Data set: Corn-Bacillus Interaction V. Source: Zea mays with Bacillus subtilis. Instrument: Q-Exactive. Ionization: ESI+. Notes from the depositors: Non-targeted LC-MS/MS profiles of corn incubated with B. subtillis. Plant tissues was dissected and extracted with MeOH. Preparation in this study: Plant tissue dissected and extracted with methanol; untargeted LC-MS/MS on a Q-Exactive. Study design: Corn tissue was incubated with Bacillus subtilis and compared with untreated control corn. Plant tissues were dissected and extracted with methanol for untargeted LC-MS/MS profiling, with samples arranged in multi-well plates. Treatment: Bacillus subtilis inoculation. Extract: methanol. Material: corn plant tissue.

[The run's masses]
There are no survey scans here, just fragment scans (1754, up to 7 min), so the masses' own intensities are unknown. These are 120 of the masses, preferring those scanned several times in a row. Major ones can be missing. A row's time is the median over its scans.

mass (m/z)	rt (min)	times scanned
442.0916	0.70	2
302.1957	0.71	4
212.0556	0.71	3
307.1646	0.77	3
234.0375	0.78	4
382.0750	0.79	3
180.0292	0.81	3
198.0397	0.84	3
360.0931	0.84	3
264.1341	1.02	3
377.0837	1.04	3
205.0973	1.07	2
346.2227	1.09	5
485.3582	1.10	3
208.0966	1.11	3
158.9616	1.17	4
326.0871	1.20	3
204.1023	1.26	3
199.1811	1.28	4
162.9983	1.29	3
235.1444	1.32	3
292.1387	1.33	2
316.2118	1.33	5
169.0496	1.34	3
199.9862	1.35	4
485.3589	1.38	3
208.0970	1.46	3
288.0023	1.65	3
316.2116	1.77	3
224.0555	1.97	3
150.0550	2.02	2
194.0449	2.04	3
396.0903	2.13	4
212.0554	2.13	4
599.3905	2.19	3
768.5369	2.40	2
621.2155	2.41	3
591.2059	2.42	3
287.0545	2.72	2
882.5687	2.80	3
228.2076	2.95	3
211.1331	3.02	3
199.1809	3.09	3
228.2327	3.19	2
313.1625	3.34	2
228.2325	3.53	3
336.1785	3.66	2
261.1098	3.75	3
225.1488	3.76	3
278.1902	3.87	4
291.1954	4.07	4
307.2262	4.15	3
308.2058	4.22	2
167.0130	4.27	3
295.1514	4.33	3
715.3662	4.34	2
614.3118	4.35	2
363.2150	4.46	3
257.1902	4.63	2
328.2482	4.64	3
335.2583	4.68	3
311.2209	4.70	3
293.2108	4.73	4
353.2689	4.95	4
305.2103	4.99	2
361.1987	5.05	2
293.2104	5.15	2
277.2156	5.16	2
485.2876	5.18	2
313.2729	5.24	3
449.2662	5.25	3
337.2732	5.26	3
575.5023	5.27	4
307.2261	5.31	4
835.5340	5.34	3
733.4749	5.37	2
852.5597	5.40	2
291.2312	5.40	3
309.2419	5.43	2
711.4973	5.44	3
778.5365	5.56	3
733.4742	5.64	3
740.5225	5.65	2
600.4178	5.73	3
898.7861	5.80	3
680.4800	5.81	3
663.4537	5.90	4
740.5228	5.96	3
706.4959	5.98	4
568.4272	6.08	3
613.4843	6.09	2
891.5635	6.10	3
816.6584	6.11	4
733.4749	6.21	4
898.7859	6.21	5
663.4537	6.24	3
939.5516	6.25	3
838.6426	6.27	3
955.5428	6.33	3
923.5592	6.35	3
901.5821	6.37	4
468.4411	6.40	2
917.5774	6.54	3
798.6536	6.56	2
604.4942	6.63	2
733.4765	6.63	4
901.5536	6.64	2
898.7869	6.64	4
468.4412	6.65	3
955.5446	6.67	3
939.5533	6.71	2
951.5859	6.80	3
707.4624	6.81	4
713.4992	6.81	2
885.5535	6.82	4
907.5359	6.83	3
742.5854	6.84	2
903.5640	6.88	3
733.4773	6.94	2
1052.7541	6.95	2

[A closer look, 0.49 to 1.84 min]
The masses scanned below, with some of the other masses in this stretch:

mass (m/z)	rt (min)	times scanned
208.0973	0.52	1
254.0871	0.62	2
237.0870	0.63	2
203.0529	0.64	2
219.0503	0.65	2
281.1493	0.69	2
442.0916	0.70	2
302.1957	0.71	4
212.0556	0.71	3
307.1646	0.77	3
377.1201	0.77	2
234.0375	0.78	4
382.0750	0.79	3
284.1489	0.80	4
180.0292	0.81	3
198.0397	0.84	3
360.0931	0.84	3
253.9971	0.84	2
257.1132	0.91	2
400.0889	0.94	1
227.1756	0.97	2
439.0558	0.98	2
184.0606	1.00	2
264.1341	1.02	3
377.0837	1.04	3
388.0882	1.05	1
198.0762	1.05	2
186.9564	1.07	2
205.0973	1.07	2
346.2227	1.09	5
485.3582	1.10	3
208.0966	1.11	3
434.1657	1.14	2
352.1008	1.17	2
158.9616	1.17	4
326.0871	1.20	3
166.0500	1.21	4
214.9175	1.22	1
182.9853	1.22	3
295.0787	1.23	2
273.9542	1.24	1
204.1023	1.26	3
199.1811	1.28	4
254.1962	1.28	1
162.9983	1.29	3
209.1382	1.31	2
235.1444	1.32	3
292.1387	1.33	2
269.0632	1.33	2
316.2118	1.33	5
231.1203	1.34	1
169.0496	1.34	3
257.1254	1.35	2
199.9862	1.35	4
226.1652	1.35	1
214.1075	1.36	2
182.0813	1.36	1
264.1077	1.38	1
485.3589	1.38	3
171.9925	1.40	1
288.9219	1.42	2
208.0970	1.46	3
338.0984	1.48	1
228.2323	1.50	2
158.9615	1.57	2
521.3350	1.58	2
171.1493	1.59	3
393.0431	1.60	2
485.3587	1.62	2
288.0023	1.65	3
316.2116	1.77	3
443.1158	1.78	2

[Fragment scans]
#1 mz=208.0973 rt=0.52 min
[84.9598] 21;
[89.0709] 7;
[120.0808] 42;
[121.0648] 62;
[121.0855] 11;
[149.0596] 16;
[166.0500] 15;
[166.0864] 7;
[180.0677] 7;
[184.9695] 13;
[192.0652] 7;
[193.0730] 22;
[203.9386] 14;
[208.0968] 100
Composition C11H14NO3+; not identified further.
Assigned peaks:
  208.0968 C11H14NO3+ (precursor)
  193.0730 C10H11NO3+•
  192.0652 C10H10NO3+ (loss of CH4)
  166.0864 C9H12NO2+ (loss of C2H2O)
  166.0500 C8H8NO3+ (loss of C3H6)
  149.0596 C9H9O2+ (loss of C2H5NO)
  121.0648 C8H9O+ (loss of C3H5NO2)
  120.0808 C8H10N+ (loss of C3H4O3)

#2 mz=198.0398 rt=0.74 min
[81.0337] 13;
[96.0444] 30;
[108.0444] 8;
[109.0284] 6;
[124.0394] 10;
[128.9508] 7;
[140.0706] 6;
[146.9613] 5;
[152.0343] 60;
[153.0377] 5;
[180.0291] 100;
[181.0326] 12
Composition C8H8NO5+; not identified further.
Assigned peaks:
  180.0291 C8H6NO4+ (loss of H2O)
  152.0343 C7H6NO3+ (loss of CH2O2)
  124.0394 C6H6NO2+ (loss of C2H2O3)
  109.0284 C6H5O2+ (loss of C2H3NO3)
  108.0444 C6H6NO+ (loss of C2H2O4)
  96.0444 C5H6NO+
  81.0337 C5H5O+

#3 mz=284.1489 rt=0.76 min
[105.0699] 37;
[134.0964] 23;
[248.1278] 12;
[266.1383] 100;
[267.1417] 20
Ion C14H22NO5+, likely [M+H]+ of C14H21NO5; structure open.
Assigned peaks:
  266.1383 C14H20NO4+ (loss of H2O)
  248.1278 C14H18NO3+ (loss of 2 H2O)
  134.0964 C9H12N+
  105.0699 C8H9+
Chance of each structure for C14H21NO5 [M+H]+:
  3,4,5,6-tetrahydroxy-2-(2-phenylethylamino)hexanal, O=CC(NCCc1ccccc1)C(O)C(O)C(O)CO, p=0.14
  OCC1OC(O)(CNCCc2ccccc2)C(O)C1O (in silico), p=0.05
  OC1COC(O)(CNCCc2ccccc2)C(O)C1O (in silico), p=0.05
  OCC1(O)OC(CNCCc2ccccc2)C(O)C1O, p=0.03
  none of these, p=0.73

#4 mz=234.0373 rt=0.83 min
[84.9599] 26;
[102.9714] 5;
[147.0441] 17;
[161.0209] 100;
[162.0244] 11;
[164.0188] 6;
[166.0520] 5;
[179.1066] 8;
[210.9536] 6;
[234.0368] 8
Ion C9H9NNaO5+, likely [M+Na]+ of C9H9NO5; structure open. This ion alone may not settle the call.
Assigned peaks:
  234.0368 C9H9NNaO5+ (precursor)
  161.0209 C7H6NaO3+ (loss of C2H3NO2)
  147.0441 C9H7O2+ (loss of H2NNaO3)

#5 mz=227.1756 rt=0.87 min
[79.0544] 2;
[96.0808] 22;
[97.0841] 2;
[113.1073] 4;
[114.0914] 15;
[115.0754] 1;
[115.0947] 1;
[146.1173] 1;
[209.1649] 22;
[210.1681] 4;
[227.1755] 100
Composition C12H23N2O2+; not identified further.
Assigned peaks:
  227.1755 C12H23N2O2+ (precursor)
  209.1649 C12H21N2O+ (loss of H2O)
  146.1173 C7H16NO2+ (loss of C5H7N)
  115.0754 C6H11O2+
  114.0914 C6H12NO+
  113.1073 C6H13N2+
  96.0808 C6H10N+
  79.0544 C6H7+

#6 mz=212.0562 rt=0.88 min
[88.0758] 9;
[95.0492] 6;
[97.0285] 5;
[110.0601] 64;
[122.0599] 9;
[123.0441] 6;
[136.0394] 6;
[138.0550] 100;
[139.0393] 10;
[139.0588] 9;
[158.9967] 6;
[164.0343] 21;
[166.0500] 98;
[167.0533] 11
Elutes with scan 4, and together they fit one molecule, C9H9NO5, as [M+Na]+ there and [M+H]+ here. [M+H]+ of C9H9NO5, probably DIMBOA, COc1ccc2c(c1)OC(O)C(=O)N2O.
Assigned peaks:
  166.0500 C8H8NO3+ (loss of CH2O2)
  164.0343 C8H6NO3+ (loss of CH4O2)
  139.0393 C7H7O3+ (loss of C2H3NO2)
  138.0550 C7H8NO2+ (loss of C2H2O3)
  136.0394 C7H6NO2+ (loss of C2H4O3)
  123.0441 C7H7O2+ (loss of C2H3NO3)
  122.0599 C7H8NO+ (loss of C2H2O4)
  110.0601 C6H8NO+
  97.0285 C5H5O2+
  95.0492 C6H7O+
Chance of each structure for C9H9NO5 [M+H]+:
  DIMBOA, COc1ccc2c(c1)OC(O)C(=O)N2O, p=0.78
  none of these, p=0.22

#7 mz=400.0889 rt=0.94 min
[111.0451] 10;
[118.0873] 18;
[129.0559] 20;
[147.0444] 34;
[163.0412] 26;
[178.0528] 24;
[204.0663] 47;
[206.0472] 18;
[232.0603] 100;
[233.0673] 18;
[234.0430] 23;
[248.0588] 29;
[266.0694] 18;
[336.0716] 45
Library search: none. No formula scored well. Mass differences fit CH2O2 + H2O to 336.0716.

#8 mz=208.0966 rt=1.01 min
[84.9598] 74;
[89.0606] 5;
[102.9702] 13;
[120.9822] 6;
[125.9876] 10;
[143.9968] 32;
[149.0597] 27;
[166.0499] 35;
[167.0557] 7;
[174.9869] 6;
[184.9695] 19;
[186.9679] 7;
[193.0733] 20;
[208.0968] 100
Tentative composition C11H14NO3+. The call may need more than this one scan.

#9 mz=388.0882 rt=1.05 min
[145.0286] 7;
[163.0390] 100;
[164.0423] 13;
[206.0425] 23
Composition C15H18NO11+; not identified further.
Assigned peaks:
  163.0390 C9H7O3+
  145.0286 C9H5O2+

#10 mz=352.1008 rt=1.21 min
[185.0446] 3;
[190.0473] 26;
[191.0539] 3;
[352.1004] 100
Ion C14H19NNaO8+, likely [M+Na]+ of C14H19NO8; structure open.
Assigned peaks:
  352.1004 C14H19NNaO8+ (precursor)
  190.0473 C8H9NNaO3+
  185.0446 C8H9O5+
Chance of each structure for C14H19NO8 [M+Na]+:
  Lithospermoside, N#CC=C1C=CC(O)C(O)C1OC1OC(CO)C(O)C(O)C1O, p=0.10
  none of these, p=0.90

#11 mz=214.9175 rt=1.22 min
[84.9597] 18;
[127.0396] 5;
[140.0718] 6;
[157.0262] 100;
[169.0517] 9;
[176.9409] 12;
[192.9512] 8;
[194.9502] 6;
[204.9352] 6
Likely inorganic or metal-containing ion.

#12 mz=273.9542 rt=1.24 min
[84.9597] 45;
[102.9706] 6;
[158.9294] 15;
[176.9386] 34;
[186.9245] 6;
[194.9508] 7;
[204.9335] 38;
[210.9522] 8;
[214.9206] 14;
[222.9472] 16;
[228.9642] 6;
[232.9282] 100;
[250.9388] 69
Likely inorganic or metal-containing ion.

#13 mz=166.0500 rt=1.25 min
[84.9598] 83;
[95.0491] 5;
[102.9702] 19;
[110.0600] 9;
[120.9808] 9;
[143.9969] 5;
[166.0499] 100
Reads as calcium adduct ion (CaC2H12N3O3+).

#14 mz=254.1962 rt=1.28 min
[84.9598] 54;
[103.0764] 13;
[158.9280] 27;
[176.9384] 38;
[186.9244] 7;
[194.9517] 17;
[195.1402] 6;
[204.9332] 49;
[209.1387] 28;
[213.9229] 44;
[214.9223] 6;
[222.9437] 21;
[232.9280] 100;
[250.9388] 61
Tentative composition C11H28NO5+. A better scan would help confirm this. Some main peaks are unassigned, so the spectrum may be mixed.

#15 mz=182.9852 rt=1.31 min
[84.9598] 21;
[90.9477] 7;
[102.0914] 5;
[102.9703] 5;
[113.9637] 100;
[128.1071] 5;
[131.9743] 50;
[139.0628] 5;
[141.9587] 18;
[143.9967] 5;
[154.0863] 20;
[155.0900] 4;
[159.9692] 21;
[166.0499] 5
Likely inorganic or metal-containing ion.

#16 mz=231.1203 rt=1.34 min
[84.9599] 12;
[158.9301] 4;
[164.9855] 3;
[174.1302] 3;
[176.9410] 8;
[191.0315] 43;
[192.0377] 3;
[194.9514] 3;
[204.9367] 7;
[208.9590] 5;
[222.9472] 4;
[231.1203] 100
Composition C9H20NaO5+; not identified further. This ion alone may not settle the call.

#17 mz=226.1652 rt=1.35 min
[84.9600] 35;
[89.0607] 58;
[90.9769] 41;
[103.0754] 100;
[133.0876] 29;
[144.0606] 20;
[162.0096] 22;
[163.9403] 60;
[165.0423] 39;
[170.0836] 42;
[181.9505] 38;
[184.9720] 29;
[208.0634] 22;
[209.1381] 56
Composition C9H24NO5+; not identified further. A better scan would help confirm this. Some main peaks are unassigned, so the spectrum may be mixed.

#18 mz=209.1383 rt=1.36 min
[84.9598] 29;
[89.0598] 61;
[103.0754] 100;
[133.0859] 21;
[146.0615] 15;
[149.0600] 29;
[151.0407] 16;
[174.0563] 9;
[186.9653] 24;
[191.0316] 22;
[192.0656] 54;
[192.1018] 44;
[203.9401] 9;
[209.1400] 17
Tentatively COCCOCCOCCOCCO (C9H20O5, [M+H]+).

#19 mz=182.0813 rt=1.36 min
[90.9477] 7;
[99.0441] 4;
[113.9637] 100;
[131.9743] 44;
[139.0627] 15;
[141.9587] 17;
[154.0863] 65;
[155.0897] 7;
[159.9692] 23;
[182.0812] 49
Tentative composition C9H12NO3+. Some main peaks are unassigned, so the spectrum may be mixed.

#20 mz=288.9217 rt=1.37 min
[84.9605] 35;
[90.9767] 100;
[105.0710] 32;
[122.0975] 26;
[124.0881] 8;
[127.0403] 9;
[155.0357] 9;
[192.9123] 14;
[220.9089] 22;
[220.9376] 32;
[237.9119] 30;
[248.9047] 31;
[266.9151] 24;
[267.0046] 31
Likely inorganic or metal-containing ion. A better scan would help confirm this.

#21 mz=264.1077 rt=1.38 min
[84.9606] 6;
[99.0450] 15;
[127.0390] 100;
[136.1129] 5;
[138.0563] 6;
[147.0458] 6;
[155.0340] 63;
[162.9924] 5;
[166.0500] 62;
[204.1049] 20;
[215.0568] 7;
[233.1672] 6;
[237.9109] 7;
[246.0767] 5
Tentative composition C10H18NO7+.
Assigned peaks:
  166.0500 C8H8NO3+
  155.0340 C7H7O4+
  127.0390 C6H7O3+
  99.0450 C5H7O2+

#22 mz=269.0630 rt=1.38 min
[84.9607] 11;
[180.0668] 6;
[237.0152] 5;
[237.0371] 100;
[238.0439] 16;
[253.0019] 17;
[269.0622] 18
Tentative composition C10H14NaO7+. This ion alone may not settle the call.
Assigned peaks:
  269.0622 C10H14NaO7+ (precursor)
  238.0439 C9H11NaO6+•
  237.0371 C9H10NaO6+ (loss of CH4O)

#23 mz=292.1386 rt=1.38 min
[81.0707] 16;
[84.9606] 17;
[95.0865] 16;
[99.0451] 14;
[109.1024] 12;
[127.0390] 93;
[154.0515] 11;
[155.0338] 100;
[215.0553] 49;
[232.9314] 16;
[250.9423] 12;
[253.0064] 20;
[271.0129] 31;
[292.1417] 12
Ion C12H22NO7+, likely [M+NH4]+ of C12H18O7; structure open.
Assigned peaks:
  292.1417 C12H22NO7+ (precursor)
  215.0553 C9H11O6+
  155.0338 C7H7O4+
  127.0390 C6H7O3+
  95.0865 C7H11+
  81.0707 C6H9+

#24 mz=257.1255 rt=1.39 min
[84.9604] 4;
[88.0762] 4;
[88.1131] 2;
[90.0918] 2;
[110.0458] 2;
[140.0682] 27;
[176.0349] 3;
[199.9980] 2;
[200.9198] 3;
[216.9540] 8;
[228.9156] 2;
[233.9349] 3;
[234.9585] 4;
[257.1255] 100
[M+Na]+ of C13H18N2O2, probably Coumaroyl putrescin, NCCCCNC(=O)C=Cc1ccc(O)cc1. Class: Cinnamic acids and derivatives. This ion alone may not settle the call.
Assigned peaks:
  257.1255 C13H18N2NaO2+ (precursor)
  140.0682 C5H11NNaO2+
  90.0918 C4H12NO+
  88.1131 C5H14N+
  88.0762 C4H10NO+

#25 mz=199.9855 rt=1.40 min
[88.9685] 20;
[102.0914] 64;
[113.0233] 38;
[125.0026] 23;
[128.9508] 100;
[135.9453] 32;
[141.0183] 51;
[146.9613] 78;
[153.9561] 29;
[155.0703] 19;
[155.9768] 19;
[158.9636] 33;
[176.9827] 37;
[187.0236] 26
Reads as iron adduct ion (FeC3H9N2O3Na+).

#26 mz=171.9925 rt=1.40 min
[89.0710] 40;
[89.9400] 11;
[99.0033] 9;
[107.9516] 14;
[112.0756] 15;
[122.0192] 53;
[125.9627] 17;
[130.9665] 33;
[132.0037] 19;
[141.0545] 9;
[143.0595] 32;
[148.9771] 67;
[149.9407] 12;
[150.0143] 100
Likely inorganic or metal-containing ion.

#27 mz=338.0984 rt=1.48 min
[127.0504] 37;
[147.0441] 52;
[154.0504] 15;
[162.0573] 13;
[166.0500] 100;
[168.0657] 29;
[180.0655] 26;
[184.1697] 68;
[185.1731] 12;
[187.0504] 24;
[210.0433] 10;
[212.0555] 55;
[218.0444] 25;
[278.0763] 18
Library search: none. No formula scored well. Mass differences fit C2H4O2 to 278.0763. Low-mass fragments fit 168.0657 C8H10NO3+, 154.0504 C7H8NO3+, 127.0504 C5H7N2O2+.

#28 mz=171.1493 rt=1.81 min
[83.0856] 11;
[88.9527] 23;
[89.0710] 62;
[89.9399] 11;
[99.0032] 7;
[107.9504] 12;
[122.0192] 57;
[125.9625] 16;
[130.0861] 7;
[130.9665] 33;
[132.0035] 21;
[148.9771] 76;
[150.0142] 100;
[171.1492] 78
Tentative composition C9H19N2O+. The call may need more than this one scan. Some main peaks are unassigned, so the spectrum may be mixed.

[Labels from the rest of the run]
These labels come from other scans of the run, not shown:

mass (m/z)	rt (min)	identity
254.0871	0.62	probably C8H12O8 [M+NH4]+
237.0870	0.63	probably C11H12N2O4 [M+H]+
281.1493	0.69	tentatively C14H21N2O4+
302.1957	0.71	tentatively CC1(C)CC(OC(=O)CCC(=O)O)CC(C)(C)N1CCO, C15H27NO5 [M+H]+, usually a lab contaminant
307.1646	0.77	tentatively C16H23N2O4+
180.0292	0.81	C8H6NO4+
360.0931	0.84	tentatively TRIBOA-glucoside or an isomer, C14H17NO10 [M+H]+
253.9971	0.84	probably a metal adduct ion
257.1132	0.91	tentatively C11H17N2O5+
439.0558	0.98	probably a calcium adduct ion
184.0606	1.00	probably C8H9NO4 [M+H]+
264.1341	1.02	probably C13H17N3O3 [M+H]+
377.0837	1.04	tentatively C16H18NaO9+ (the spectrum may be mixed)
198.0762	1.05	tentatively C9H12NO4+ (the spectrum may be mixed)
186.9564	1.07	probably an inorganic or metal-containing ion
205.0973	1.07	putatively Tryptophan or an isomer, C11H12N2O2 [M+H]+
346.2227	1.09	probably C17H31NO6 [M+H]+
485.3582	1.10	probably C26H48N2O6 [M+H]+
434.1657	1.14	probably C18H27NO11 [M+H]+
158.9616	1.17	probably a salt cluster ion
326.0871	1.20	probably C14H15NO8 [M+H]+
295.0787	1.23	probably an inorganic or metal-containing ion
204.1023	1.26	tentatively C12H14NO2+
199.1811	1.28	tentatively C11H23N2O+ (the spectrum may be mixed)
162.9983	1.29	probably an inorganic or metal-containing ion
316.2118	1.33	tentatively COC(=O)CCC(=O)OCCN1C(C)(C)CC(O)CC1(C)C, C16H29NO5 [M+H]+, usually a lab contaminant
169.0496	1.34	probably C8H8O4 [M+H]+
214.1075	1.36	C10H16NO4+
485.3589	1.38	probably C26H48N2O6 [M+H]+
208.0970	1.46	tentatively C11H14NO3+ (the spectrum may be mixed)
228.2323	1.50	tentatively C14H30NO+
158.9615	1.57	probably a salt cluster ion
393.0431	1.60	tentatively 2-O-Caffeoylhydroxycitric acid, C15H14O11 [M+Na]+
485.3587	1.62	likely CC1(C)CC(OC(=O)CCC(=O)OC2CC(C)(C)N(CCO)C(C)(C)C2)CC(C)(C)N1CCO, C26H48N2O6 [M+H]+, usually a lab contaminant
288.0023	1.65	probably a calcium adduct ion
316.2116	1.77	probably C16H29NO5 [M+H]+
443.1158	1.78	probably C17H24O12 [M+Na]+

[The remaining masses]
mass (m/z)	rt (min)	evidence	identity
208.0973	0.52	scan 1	C11H14NO3+
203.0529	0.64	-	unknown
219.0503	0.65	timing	probably [M+H-H2O]+ of the molecule that gives 254.0871 (C8H12O8)
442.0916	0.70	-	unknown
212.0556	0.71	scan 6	likely DIMBOA, C9H9NO5 [M+H]+
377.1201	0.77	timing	probably [M+NH4]+ of the molecule that gives 360.0931 (tentatively TRIBOA-glucoside or an isomer)
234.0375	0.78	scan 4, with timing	probably [M+Na]+ of the molecule that gives 212.0556 (likely DIMBOA)
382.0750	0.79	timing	probably [M+Na]+ of the molecule that gives 360.0931 (tentatively TRIBOA-glucoside or an isomer)
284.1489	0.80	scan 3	probably C14H21NO5 [M+H]+
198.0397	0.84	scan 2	C8H8NO5+
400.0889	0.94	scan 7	unknown
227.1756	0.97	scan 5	C12H23N2O2+
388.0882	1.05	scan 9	C15H18NO11+
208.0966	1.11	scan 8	tentatively C11H14NO3+
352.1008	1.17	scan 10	probably C14H19NO8 [M+Na]+
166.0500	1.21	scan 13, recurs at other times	probably a calcium adduct ion (perhaps background, or a peak's tail)
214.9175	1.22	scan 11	probably an inorganic or metal-containing ion
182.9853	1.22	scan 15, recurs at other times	probably an inorganic or metal-containing ion (perhaps background, or a peak's tail)
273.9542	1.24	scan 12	probably an inorganic or metal-containing ion
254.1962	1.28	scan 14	tentatively C11H28NO5+ (the spectrum may be mixed)
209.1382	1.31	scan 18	tentatively COCCOCCOCCOCCO, C9H20O5 [M+H]+, usually a lab contaminant
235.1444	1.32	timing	probably [M+H]+ of the molecule that gives 257.1254 (likely Coumaroyl putrescin)
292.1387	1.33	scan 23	probably C12H18O7 [M+NH4]+
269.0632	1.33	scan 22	tentatively C10H14NaO7+
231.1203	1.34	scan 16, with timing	probably [M+Na]+ of the molecule that gives 209.1382 (tentatively COCCOCCOCCOCCO), usually a lab contaminant
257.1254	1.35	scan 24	likely Coumaroyl putrescin, C13H18N2O2 [M+Na]+
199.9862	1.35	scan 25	probably an iron adduct ion
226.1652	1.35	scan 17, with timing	probably [M+NH4]+ of the molecule that gives 209.1382 (tentatively COCCOCCOCCOCCO), usually a lab contaminant
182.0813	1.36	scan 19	tentatively C9H12NO3+ (the spectrum may be mixed)
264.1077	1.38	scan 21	tentatively C10H18NO7+
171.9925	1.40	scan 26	probably an inorganic or metal-containing ion
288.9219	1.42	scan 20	probably an inorganic or metal-containing ion
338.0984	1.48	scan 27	unknown
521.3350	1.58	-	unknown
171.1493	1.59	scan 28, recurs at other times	tentatively C9H19N2O+ (the spectrum may be mixed) (perhaps background, or a peak's tail)

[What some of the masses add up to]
- At 0.62 min, 2 masses probably come from one molecule, C8H12O8: 254.0871 [M+NH4]+ and 219.0503 [M+H-H2O]+.
- At 0.71 min, 2 masses probably come from one molecule, likely DIMBOA (C9H9NO5): 212.0556 [M+H]+ and 234.0375 [M+Na]+.
- At 0.84 min, 3 masses probably come from one molecule, tentatively TRIBOA-glucoside or an isomer (C14H17NO10): 360.0931 [M+H]+, 382.0750 [M+Na]+ and 377.1201 [M+NH4]+.
- At 1.31 min, 3 masses probably come from one molecule, tentatively COCCOCCOCCOCCO (C9H20O5), usually a lab contaminant: 209.1382 [M+H]+, 231.1203 [M+Na]+ and 226.1652 [M+NH4]+.
- At 1.35 min, 2 masses probably come from one molecule, likely Coumaroyl putrescin (C13H18N2O2): 257.1254 [M+Na]+ and 235.1444 [M+H]+.